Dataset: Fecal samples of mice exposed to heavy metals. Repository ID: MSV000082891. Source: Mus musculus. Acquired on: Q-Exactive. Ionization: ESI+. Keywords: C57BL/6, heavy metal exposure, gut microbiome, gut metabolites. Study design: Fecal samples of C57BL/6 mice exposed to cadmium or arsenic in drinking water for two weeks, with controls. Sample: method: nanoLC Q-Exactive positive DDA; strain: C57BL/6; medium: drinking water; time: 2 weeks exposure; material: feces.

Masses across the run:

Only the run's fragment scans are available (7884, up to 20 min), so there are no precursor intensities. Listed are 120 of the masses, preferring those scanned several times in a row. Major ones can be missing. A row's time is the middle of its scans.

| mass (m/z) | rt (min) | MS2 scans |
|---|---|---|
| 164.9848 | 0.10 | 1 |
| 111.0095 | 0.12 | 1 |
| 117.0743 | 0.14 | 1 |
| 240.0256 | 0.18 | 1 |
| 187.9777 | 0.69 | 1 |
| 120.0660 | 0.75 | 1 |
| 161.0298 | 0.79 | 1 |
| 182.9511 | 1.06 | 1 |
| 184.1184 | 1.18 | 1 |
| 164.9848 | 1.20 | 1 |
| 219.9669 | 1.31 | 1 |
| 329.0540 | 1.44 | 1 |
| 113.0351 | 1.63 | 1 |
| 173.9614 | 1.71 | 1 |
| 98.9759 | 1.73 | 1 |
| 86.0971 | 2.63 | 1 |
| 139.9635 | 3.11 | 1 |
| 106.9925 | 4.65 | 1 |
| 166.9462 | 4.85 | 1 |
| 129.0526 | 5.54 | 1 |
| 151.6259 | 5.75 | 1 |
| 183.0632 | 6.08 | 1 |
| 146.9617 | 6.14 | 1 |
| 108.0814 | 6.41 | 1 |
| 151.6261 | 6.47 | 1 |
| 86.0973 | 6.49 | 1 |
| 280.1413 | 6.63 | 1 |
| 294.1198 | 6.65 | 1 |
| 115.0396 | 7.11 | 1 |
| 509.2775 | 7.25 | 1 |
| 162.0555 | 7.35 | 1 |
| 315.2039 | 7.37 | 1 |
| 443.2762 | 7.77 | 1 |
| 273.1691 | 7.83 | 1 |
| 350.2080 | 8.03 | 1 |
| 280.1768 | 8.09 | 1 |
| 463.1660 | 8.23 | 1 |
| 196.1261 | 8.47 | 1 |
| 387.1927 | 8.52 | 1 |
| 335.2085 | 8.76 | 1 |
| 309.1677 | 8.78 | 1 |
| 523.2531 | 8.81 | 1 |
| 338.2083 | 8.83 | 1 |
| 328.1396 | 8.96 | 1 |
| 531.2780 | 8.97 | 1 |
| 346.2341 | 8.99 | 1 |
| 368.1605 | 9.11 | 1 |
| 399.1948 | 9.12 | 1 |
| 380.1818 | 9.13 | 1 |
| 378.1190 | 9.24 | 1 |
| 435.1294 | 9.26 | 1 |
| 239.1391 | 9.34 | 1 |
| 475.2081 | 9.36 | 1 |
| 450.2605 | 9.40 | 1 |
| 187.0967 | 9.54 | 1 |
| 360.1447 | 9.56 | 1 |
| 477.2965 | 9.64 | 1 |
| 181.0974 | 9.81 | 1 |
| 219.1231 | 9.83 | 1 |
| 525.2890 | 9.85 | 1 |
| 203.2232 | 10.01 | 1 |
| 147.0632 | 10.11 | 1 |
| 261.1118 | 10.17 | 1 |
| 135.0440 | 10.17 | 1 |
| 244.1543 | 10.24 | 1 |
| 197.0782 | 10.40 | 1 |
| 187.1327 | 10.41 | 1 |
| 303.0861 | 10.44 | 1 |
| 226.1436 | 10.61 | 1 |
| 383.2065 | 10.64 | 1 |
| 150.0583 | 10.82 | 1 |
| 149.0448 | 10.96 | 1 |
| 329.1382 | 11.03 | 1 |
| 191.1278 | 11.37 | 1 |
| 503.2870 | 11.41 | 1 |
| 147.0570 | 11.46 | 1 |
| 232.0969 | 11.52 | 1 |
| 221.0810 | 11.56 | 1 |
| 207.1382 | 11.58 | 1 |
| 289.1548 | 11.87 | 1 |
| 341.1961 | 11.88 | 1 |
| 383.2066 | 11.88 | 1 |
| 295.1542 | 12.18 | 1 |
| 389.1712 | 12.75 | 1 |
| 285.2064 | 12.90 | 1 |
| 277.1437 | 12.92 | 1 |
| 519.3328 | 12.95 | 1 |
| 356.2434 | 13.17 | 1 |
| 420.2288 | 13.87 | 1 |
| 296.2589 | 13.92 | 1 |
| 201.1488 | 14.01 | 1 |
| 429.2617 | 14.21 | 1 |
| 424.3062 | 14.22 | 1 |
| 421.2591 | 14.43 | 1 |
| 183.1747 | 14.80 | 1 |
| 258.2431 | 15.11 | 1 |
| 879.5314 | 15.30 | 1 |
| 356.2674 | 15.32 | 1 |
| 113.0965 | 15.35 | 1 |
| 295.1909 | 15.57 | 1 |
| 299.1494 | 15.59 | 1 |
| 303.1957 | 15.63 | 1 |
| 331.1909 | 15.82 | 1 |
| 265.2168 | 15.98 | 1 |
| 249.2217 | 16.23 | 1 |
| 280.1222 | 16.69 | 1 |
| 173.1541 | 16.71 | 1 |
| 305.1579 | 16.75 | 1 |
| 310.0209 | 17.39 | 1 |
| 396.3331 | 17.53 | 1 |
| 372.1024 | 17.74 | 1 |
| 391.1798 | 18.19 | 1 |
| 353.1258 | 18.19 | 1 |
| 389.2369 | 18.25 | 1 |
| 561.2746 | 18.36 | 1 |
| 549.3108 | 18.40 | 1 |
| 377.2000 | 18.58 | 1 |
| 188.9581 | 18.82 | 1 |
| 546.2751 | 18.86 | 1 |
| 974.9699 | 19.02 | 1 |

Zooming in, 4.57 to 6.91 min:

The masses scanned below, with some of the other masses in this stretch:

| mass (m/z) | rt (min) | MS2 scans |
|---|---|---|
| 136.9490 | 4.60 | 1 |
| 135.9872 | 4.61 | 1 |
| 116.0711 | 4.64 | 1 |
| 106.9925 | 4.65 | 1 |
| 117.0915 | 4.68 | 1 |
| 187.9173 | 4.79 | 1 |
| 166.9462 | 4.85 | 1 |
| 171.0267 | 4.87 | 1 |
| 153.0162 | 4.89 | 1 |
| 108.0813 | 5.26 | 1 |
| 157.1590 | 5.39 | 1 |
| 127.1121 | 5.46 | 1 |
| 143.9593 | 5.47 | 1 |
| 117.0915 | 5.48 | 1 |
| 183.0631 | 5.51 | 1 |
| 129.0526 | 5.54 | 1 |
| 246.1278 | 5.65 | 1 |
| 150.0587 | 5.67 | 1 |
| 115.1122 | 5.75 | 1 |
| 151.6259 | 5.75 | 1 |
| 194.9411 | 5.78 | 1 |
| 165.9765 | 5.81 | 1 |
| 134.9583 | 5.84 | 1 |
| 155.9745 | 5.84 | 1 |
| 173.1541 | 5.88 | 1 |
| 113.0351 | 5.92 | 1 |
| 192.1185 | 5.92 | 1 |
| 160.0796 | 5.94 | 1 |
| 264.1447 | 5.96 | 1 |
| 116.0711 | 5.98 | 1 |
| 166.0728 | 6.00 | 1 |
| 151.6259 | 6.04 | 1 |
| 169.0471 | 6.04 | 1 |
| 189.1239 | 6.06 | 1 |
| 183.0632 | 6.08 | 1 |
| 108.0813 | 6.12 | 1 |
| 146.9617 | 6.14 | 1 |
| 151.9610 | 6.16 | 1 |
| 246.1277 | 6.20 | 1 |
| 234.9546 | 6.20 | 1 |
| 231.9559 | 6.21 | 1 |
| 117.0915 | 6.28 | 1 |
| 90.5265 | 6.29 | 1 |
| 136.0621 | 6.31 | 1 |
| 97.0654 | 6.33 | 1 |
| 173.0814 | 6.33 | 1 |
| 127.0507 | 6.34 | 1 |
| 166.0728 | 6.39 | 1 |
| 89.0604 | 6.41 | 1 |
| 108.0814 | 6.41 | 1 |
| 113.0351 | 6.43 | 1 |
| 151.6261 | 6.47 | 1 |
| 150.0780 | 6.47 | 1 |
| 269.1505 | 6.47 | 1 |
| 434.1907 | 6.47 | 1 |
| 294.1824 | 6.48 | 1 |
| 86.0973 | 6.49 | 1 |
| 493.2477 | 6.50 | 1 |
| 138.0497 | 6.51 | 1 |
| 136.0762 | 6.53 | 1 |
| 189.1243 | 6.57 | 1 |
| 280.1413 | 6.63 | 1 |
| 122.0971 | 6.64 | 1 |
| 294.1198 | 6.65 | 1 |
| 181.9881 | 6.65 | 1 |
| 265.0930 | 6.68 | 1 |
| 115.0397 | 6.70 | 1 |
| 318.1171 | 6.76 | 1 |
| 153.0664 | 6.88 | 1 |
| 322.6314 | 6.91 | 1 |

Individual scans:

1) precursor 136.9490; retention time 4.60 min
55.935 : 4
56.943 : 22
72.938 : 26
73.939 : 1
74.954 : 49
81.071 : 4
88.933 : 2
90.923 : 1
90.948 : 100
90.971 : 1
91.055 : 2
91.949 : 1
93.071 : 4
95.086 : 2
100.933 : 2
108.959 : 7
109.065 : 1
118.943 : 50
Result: Reads as inorganic or metal-containing ion.

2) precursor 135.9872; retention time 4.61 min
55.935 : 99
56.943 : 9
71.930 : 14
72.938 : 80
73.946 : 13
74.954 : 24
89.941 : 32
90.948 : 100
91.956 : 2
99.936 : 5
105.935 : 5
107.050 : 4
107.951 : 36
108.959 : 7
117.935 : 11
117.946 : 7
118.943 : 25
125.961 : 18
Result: Reads as inorganic or metal-containing ion.

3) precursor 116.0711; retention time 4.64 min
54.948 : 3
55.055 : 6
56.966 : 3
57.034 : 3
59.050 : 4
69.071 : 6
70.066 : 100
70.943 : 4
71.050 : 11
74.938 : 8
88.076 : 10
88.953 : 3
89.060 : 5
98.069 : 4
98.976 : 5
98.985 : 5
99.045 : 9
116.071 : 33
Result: C5H10NO2+; most likely C5H9NO2 as [M+H]+. No structure assigned.
Assigned peaks:
  55.055 C4H7+ loss of CH3NO2
  70.066 C4H8N+ loss of CH2O2
  71.050 C4H7O+ loss of CH3NO
  88.076 C4H10NO+ loss of CO
  89.060 C4H9O2+ loss of HCN
  99.045 C5H7O2+ loss of NH3
  116.071 C5H10NO2+ (precursor)

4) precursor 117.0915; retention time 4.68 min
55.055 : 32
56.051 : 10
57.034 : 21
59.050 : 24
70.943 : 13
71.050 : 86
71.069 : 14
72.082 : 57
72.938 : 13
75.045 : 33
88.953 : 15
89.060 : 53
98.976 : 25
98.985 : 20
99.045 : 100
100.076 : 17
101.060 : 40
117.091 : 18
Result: C6H13O2+; most likely C6H12O2 as [M+H]+. No structure assigned.
Assigned peaks:
  55.055 C4H7+ loss of C2H6O2
  57.034 C3H5O+ loss of C3H8O
  59.050 C3H7O+ loss of C3H6O
  71.050 C4H7O+ loss of C2H6O
  75.045 C3H7O2+ loss of C3H6
  89.060 C4H9O2+ loss of C2H4
  101.060 C5H9O2+ loss of CH4
  117.091 C6H13O2+ (precursor)

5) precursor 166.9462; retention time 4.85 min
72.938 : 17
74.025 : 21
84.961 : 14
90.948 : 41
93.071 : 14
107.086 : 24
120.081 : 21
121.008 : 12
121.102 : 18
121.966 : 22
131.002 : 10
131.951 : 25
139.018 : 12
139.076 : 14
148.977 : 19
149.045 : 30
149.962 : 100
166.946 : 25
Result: No formula scored well. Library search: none.

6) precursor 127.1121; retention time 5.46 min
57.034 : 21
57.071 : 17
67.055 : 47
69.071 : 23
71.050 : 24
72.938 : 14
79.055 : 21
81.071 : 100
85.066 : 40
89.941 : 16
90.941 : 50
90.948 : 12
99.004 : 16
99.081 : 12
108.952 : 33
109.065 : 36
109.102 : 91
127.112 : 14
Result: C8H15O+; most likely C8H14O as [M+H]+. No structure assigned.
Assigned peaks:
  57.034 C3H5O+ loss of C5H10
  57.071 C4H9+ loss of C4H6O
  67.055 C5H7+ loss of C3H8O
  69.071 C5H9+ loss of C3H6O
  71.050 C4H7O+ loss of C4H8
  79.055 C6H7+
  81.071 C6H9+ loss of C2H6O
  85.066 C5H9O+ loss of C3H6
  99.081 C6H11O+ loss of C2H4
  109.102 C8H13+ loss of H2O
  127.112 C8H15O+ (precursor)

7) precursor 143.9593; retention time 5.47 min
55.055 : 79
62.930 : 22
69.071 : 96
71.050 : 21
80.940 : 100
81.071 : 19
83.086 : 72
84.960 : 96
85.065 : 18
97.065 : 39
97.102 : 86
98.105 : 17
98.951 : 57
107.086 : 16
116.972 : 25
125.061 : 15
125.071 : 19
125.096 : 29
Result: No formula scored well. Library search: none.

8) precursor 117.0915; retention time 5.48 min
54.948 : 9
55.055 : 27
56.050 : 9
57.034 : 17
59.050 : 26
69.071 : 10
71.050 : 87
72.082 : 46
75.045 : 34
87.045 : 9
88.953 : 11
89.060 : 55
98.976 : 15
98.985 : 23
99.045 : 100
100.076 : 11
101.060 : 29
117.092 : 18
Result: C6H13O2+; most likely C6H12O2 as [M+H]+. No structure assigned.
Assigned peaks:
  55.055 C4H7+ loss of C2H6O2
  57.034 C3H5O+ loss of C3H8O
  59.050 C3H7O+ loss of C3H6O
  69.071 C5H9+ loss of CH4O2
  71.050 C4H7O+ loss of C2H6O
  75.045 C3H7O2+ loss of C3H6
  87.045 C4H7O2+ loss of C2H6
  89.060 C4H9O2+ loss of C2H4
  101.060 C5H9O2+ loss of CH4
  117.092 C6H13O2+ (precursor)

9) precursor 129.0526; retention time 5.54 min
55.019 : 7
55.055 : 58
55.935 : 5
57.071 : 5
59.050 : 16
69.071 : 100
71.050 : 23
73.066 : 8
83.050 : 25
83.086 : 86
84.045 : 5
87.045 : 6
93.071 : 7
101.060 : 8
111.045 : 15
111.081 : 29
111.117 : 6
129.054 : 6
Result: Best ion formula, uncertain: C4H10NaO3+. This spectrum alone may not be enough to confirm it. Some main peaks are unassigned, so the spectrum may be mixed.

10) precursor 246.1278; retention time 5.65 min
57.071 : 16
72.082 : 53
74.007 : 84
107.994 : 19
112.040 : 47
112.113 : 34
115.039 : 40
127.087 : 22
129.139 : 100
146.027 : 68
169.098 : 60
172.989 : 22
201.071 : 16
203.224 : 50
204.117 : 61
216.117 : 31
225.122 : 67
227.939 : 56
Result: Neutral losses: CH2O to 216.117, C2H2O to 204.117, C2H7N to 201.071. By mass alone: 129.139 C7H17N2+, 127.087 C6H11N2O+, 112.113 C7H14N+, 112.040 C5H6NO2+, 72.082 C4H10N+, 57.071 C4H9+. Candidate ion formulas, none certain: C10H20N3O2S+ 0.15. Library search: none.

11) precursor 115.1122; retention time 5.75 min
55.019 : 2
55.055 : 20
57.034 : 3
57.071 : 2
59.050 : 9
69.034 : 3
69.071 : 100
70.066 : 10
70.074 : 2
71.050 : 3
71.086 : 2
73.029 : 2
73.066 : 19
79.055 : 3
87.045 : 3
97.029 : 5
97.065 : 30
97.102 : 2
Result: Neutral losses: C3H6 to 73.066, C2H6O to 69.071. By mass alone: 73.066 C4H9O+, 70.066 C4H8N+, 69.071 C5H9+, 59.050 C3H7O+, 55.055 C4H7+. No formula scored well. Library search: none.

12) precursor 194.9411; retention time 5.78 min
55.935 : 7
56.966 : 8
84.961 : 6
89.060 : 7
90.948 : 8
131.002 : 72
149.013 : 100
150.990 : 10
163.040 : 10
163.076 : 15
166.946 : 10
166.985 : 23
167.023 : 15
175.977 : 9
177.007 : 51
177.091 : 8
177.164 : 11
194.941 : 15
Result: No formula scored well. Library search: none.

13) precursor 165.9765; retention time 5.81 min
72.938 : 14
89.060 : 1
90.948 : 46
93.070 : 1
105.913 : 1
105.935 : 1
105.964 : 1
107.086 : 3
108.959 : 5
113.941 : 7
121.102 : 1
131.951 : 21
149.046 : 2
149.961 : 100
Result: Reads as inorganic or metal-containing ion.

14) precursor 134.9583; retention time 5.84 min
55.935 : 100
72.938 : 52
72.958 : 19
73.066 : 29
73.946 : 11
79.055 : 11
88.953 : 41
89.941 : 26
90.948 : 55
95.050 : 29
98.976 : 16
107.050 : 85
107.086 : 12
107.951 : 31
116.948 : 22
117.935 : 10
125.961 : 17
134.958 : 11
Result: Reads as inorganic or metal-containing ion.

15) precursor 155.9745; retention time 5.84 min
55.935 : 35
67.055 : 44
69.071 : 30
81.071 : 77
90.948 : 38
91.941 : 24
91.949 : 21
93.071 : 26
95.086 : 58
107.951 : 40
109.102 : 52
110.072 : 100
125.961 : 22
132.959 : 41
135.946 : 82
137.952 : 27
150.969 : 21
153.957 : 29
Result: No formula scored well. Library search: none.

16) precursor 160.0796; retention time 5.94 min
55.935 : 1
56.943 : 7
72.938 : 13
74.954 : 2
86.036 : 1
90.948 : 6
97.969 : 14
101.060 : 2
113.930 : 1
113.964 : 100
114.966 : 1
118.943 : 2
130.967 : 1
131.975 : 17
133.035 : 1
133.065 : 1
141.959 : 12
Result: Reads as inorganic or metal-containing ion.

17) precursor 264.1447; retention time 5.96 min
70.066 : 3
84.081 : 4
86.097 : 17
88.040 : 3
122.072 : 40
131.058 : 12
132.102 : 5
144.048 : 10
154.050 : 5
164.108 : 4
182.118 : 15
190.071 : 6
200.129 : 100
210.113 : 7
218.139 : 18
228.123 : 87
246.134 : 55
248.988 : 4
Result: C11H22NO6+; most likely C11H21NO6 as [M+H]+. No structure assigned.
Structure candidates for C11H21NO6 [M+H]+, most likely first:
  CC(C)CC(NCC(=O)C(O)C(O)CO)C(=O)O, p=11%
  CC(C)CC(NCC1(O)OCC(O)C1O)C(=O)O (in silico), p=6%
  not listed, p=83%
Assigned peaks:
  86.097 C5H12N+ loss of C6H10O6
  132.102 C6H14NO2+ loss of C5H8O4
  182.118 C10H16NO2+
  190.071 C7H12NO5+ loss of C4H10O
  200.129 C10H18NO3+ loss of CH2O2 + H2O
  210.113 C11H16NO3+ loss of 3 H2O
  218.139 C10H20NO4+ loss of CH2O2
  228.123 C11H18NO4+ loss of 2 H2O
  246.134 C11H20NO5+ loss of H2O

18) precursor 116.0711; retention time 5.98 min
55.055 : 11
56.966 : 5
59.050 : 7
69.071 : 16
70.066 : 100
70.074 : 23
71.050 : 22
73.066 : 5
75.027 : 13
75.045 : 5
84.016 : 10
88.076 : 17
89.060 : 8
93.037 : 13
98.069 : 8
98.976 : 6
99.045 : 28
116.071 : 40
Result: C5H10NO2+; most likely C5H9NO2 as [M+H]+. No structure assigned.
Assigned peaks:
  55.055 C4H7+ loss of CH3NO2
  59.050 C3H7O+ loss of C2H3NO
  70.066 C4H8N+ loss of CH2O2
  71.050 C4H7O+ loss of CH3NO
  73.066 C4H9O+ loss of HNCO
  75.045 C3H7O2+ loss of C2H3N
  88.076 C4H10NO+ loss of CO
  89.060 C4H9O2+ loss of HCN
  99.045 C5H7O2+ loss of NH3
  116.071 C5H10NO2+ (precursor)

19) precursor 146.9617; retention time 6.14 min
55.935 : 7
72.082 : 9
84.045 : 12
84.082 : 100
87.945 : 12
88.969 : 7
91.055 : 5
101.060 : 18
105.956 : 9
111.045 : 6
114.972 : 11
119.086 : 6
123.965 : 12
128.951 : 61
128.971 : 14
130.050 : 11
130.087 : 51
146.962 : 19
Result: Neutral losses: H2O to 128.951. No formula scored well. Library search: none.

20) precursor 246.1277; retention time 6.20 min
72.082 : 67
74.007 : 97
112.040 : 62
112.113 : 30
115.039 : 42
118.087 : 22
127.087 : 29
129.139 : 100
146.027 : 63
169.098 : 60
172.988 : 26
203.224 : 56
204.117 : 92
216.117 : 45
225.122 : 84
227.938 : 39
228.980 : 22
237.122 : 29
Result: Neutral losses: CH2O to 216.117, C2H2O to 204.117. By mass alone: 129.139 C7H17N2+, 118.087 C5H12NO2+, 112.113 C7H14N+, 112.040 C5H6NO2+, 72.082 C4H10N+. Candidate ion formulas, none certain: C10H20N3O2S+ 0.17. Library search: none.

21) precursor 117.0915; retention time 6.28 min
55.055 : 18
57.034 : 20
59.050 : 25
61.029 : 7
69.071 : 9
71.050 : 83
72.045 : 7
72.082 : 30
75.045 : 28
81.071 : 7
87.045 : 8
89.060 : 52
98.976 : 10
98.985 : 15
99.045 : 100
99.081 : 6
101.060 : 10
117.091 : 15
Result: C6H13O2+; most likely C6H12O2 as [M+H]+. No structure assigned.
Assigned peaks:
  55.055 C4H7+ loss of C2H6O2
  57.034 C3H5O+ loss of C3H8O
  59.050 C3H7O+ loss of C3H6O
  61.029 C2H5O2+ loss of C4H8
  69.071 C5H9+ loss of CH4O2
  71.050 C4H7O+ loss of C2H6O
  75.045 C3H7O2+ loss of C3H6
  81.071 C6H9+ loss of 2 H2O
  87.045 C4H7O2+ loss of C2H6
  89.060 C4H9O2+ loss of C2H4
  99.081 C6H11O+ loss of H2O
  101.060 C5H9O2+ loss of CH4
  117.091 C6H13O2+ (precursor)

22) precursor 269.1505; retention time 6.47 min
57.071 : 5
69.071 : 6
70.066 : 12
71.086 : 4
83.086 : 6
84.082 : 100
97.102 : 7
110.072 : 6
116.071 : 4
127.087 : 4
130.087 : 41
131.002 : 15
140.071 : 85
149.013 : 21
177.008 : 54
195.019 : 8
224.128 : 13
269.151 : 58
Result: C13H21N2O4+; most likely C13H20N2O4 as [M+H]+. No structure assigned.
Assigned peaks:
  57.071 C4H9+
  69.071 C5H9+
  70.066 C4H8N+ loss of C9H13NO4
  71.086 C5H11+ loss of C8H10N2O4
  83.086 C6H11+ loss of C7H10N2O4
  84.082 C5H10N+ loss of C8H11NO4
  97.102 C7H13+ loss of C6H8N2O4
  116.071 C5H10NO2+ loss of C8H11NO2
  127.087 C6H11N2O+ loss of C7H10O3
  130.087 C6H12NO2+ loss of C7H9NO2
  140.071 C7H10NO2+ loss of C6H11NO2
  224.128 C12H18NO3+ loss of CH3NO
  269.151 C13H21N2O4+ (precursor)

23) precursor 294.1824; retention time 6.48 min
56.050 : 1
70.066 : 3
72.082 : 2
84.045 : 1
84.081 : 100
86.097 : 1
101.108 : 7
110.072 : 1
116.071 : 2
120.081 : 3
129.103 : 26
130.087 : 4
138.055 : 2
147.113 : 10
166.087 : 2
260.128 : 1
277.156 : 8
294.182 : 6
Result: Tentatively Lysylphenylalanine, NCCCCC(N)C(=O)NC(Cc1ccccc1)C(=O)O or a related isomer (C15H23N3O3, [M+H]+).
Assigned peaks:
  84.081 C5H10N+
  101.108 C5H13N2+ loss of C10H11NO3
  129.103 C6H13N2O+ loss of C9H11NO2
  147.113 C6H15N2O2+ loss of C9H9NO
  277.156 C15H21N2O3+ loss of NH3
  294.182 C15H24N3O3+ (precursor)

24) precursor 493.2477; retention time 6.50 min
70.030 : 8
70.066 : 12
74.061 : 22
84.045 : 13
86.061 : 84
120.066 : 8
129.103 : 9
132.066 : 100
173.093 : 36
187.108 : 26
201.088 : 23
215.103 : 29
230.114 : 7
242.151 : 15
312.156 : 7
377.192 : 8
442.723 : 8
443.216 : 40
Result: By mass alone: 173.093 C7H13N2O3+, 132.066 C5H10NO3+, 120.066 C4H10NO3+, 86.061 C4H8NO+, 84.045 C4H6NO+, 74.061 C3H8NO+, 70.066 C4H8N+, 70.030 C3H4NO+. No formula scored well. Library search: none.

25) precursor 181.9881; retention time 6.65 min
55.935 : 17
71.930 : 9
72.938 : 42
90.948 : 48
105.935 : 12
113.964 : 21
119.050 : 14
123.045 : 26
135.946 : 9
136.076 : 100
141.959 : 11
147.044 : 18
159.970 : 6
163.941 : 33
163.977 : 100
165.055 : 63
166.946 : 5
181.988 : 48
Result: Reads as inorganic or metal-containing ion.

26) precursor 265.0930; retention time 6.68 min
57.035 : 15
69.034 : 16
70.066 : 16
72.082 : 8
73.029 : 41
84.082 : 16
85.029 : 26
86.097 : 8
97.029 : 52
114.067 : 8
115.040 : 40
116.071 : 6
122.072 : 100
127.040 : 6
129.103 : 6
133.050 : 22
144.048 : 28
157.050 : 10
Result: Neutral losses: C5H8O4 to 133.050, C6H12O6 to 85.029. By mass alone: 129.103 C6H13N2O+, 122.072 C6H8N3+, 116.071 C5H10NO2+, 115.040 C5H7O3+, 97.029 C5H5O2+, 86.097 C5H12N+, 85.029 C4H5O2+, 84.082 C5H10N+, 73.029 C3H5O2+, 72.082 C4H10N+, 70.066 C4H8N+, 69.034 C4H5O+, 57.035 C3H5O+. Possible markers: 84.082 (lysine or pipecolate immonium), 70.066 (proline immonium). Candidate ion formulas, none certain: C11H13N4O4+ 0.22. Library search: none.

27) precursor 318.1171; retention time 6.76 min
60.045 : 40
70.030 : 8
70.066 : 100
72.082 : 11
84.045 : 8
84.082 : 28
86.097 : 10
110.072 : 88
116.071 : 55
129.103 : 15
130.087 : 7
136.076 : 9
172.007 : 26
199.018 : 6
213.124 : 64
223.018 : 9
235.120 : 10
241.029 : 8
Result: By mass alone: 116.071 C5H10NO2+, 110.072 C5H8N3+, 86.097 C5H12N+, 84.082 C5H10N+, 84.045 C4H6NO+, 72.082 C4H10N+, 70.066 C4H8N+, 70.030 C3H4NO+, 60.045 C2H6NO+. Possible markers: 110.072 (histidine immonium), 84.082 (lysine or pipecolate immonium), 70.066 (proline immonium). No formula scored well. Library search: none.

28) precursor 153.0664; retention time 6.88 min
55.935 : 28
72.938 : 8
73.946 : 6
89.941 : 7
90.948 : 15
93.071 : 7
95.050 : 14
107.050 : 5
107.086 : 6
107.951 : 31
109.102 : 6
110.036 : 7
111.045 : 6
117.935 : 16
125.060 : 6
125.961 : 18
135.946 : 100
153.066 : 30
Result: C7H9N2O2+; most likely C7H8N2O2 as [M+H]+. No structure assigned. Some main peaks are unassigned, so the spectrum may be mixed.

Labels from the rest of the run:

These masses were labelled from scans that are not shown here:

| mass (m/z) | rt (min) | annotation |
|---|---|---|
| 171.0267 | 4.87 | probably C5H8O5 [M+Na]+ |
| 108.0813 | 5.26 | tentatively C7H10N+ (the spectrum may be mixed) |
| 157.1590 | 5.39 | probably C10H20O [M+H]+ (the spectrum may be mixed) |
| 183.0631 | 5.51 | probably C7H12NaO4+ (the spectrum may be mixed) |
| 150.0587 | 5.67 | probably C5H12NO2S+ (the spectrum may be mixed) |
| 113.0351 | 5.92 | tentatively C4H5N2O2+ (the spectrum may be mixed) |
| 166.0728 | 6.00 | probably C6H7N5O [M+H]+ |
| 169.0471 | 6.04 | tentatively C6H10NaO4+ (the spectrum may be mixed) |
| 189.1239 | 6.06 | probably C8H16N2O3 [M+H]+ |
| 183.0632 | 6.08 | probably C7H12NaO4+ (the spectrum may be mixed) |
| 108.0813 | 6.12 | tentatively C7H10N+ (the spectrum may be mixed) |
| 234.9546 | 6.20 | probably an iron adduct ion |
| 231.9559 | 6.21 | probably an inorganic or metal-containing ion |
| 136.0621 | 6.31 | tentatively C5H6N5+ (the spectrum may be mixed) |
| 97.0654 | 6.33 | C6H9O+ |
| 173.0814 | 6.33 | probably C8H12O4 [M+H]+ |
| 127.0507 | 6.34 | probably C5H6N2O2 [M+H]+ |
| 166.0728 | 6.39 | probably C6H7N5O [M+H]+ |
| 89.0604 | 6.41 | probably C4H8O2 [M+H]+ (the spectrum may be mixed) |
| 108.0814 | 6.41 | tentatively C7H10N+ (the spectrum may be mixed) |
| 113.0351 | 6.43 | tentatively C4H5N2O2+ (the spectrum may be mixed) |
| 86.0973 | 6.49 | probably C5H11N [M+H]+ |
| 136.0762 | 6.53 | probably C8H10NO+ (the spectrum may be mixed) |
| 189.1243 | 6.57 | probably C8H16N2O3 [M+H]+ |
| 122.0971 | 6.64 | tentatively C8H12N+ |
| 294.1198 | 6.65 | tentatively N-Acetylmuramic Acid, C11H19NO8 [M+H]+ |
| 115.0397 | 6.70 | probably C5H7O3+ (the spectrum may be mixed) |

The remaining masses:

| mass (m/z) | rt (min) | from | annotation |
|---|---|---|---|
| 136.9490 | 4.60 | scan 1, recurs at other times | probably an inorganic or metal-containing ion (perhaps background, or a peak's tail) |
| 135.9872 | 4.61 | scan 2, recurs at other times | probably an inorganic or metal-containing ion (perhaps background, or a peak's tail) |
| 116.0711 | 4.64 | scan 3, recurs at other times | probably C5H9NO2 [M+H]+ (perhaps background, or a peak's tail) |
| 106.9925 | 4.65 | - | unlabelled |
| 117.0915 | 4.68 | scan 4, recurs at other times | probably C6H12O2 [M+H]+ (perhaps background, or a peak's tail) |
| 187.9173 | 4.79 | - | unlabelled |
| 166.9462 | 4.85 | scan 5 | unlabelled |
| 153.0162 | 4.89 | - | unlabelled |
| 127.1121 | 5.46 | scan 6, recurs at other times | probably C8H14O [M+H]+ (perhaps background, or a peak's tail) |
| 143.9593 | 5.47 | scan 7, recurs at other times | unlabelled (perhaps background, or a peak's tail) |
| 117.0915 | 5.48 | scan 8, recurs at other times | probably C6H12O2 [M+H]+ (perhaps background, or a peak's tail) |
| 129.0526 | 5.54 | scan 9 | tentatively C4H10NaO3+ (the spectrum may be mixed) |
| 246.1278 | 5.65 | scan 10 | unlabelled |
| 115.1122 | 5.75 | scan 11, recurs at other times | unlabelled (perhaps background, or a peak's tail) |
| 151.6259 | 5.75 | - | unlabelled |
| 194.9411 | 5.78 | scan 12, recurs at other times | unlabelled (perhaps background, or a peak's tail) |
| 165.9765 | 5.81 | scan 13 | probably an inorganic or metal-containing ion |
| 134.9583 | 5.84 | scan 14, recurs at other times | probably an inorganic or metal-containing ion (perhaps background, or a peak's tail) |
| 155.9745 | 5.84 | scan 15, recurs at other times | unlabelled (perhaps background, or a peak's tail) |
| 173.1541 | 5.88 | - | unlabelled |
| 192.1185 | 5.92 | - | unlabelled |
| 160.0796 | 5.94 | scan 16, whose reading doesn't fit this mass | unlabelled |
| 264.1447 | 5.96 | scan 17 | probably C11H21NO6 [M+H]+ |
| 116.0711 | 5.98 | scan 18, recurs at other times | probably C5H9NO2 [M+H]+ (perhaps background, or a peak's tail) |
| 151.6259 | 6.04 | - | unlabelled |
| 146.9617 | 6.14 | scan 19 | unlabelled |
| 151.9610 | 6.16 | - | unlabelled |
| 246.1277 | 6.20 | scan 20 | unlabelled |
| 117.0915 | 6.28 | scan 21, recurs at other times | probably C6H12O2 [M+H]+ (perhaps background, or a peak's tail) |
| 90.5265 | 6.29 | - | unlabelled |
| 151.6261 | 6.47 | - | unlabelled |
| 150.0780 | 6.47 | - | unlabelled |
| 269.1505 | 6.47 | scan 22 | probably C13H20N2O4 [M+H]+ |
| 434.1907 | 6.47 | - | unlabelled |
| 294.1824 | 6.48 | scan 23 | tentatively Lysylphenylalanine or an isomer, C15H23N3O3 [M+H]+ |
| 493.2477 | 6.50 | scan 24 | unlabelled |
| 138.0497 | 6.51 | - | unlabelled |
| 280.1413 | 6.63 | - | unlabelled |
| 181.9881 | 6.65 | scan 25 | probably an inorganic or metal-containing ion |
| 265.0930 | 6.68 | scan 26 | unlabelled |
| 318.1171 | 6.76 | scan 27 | unlabelled |
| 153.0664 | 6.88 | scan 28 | probably C7H8N2O2 [M+H]+ (the spectrum may be mixed) |
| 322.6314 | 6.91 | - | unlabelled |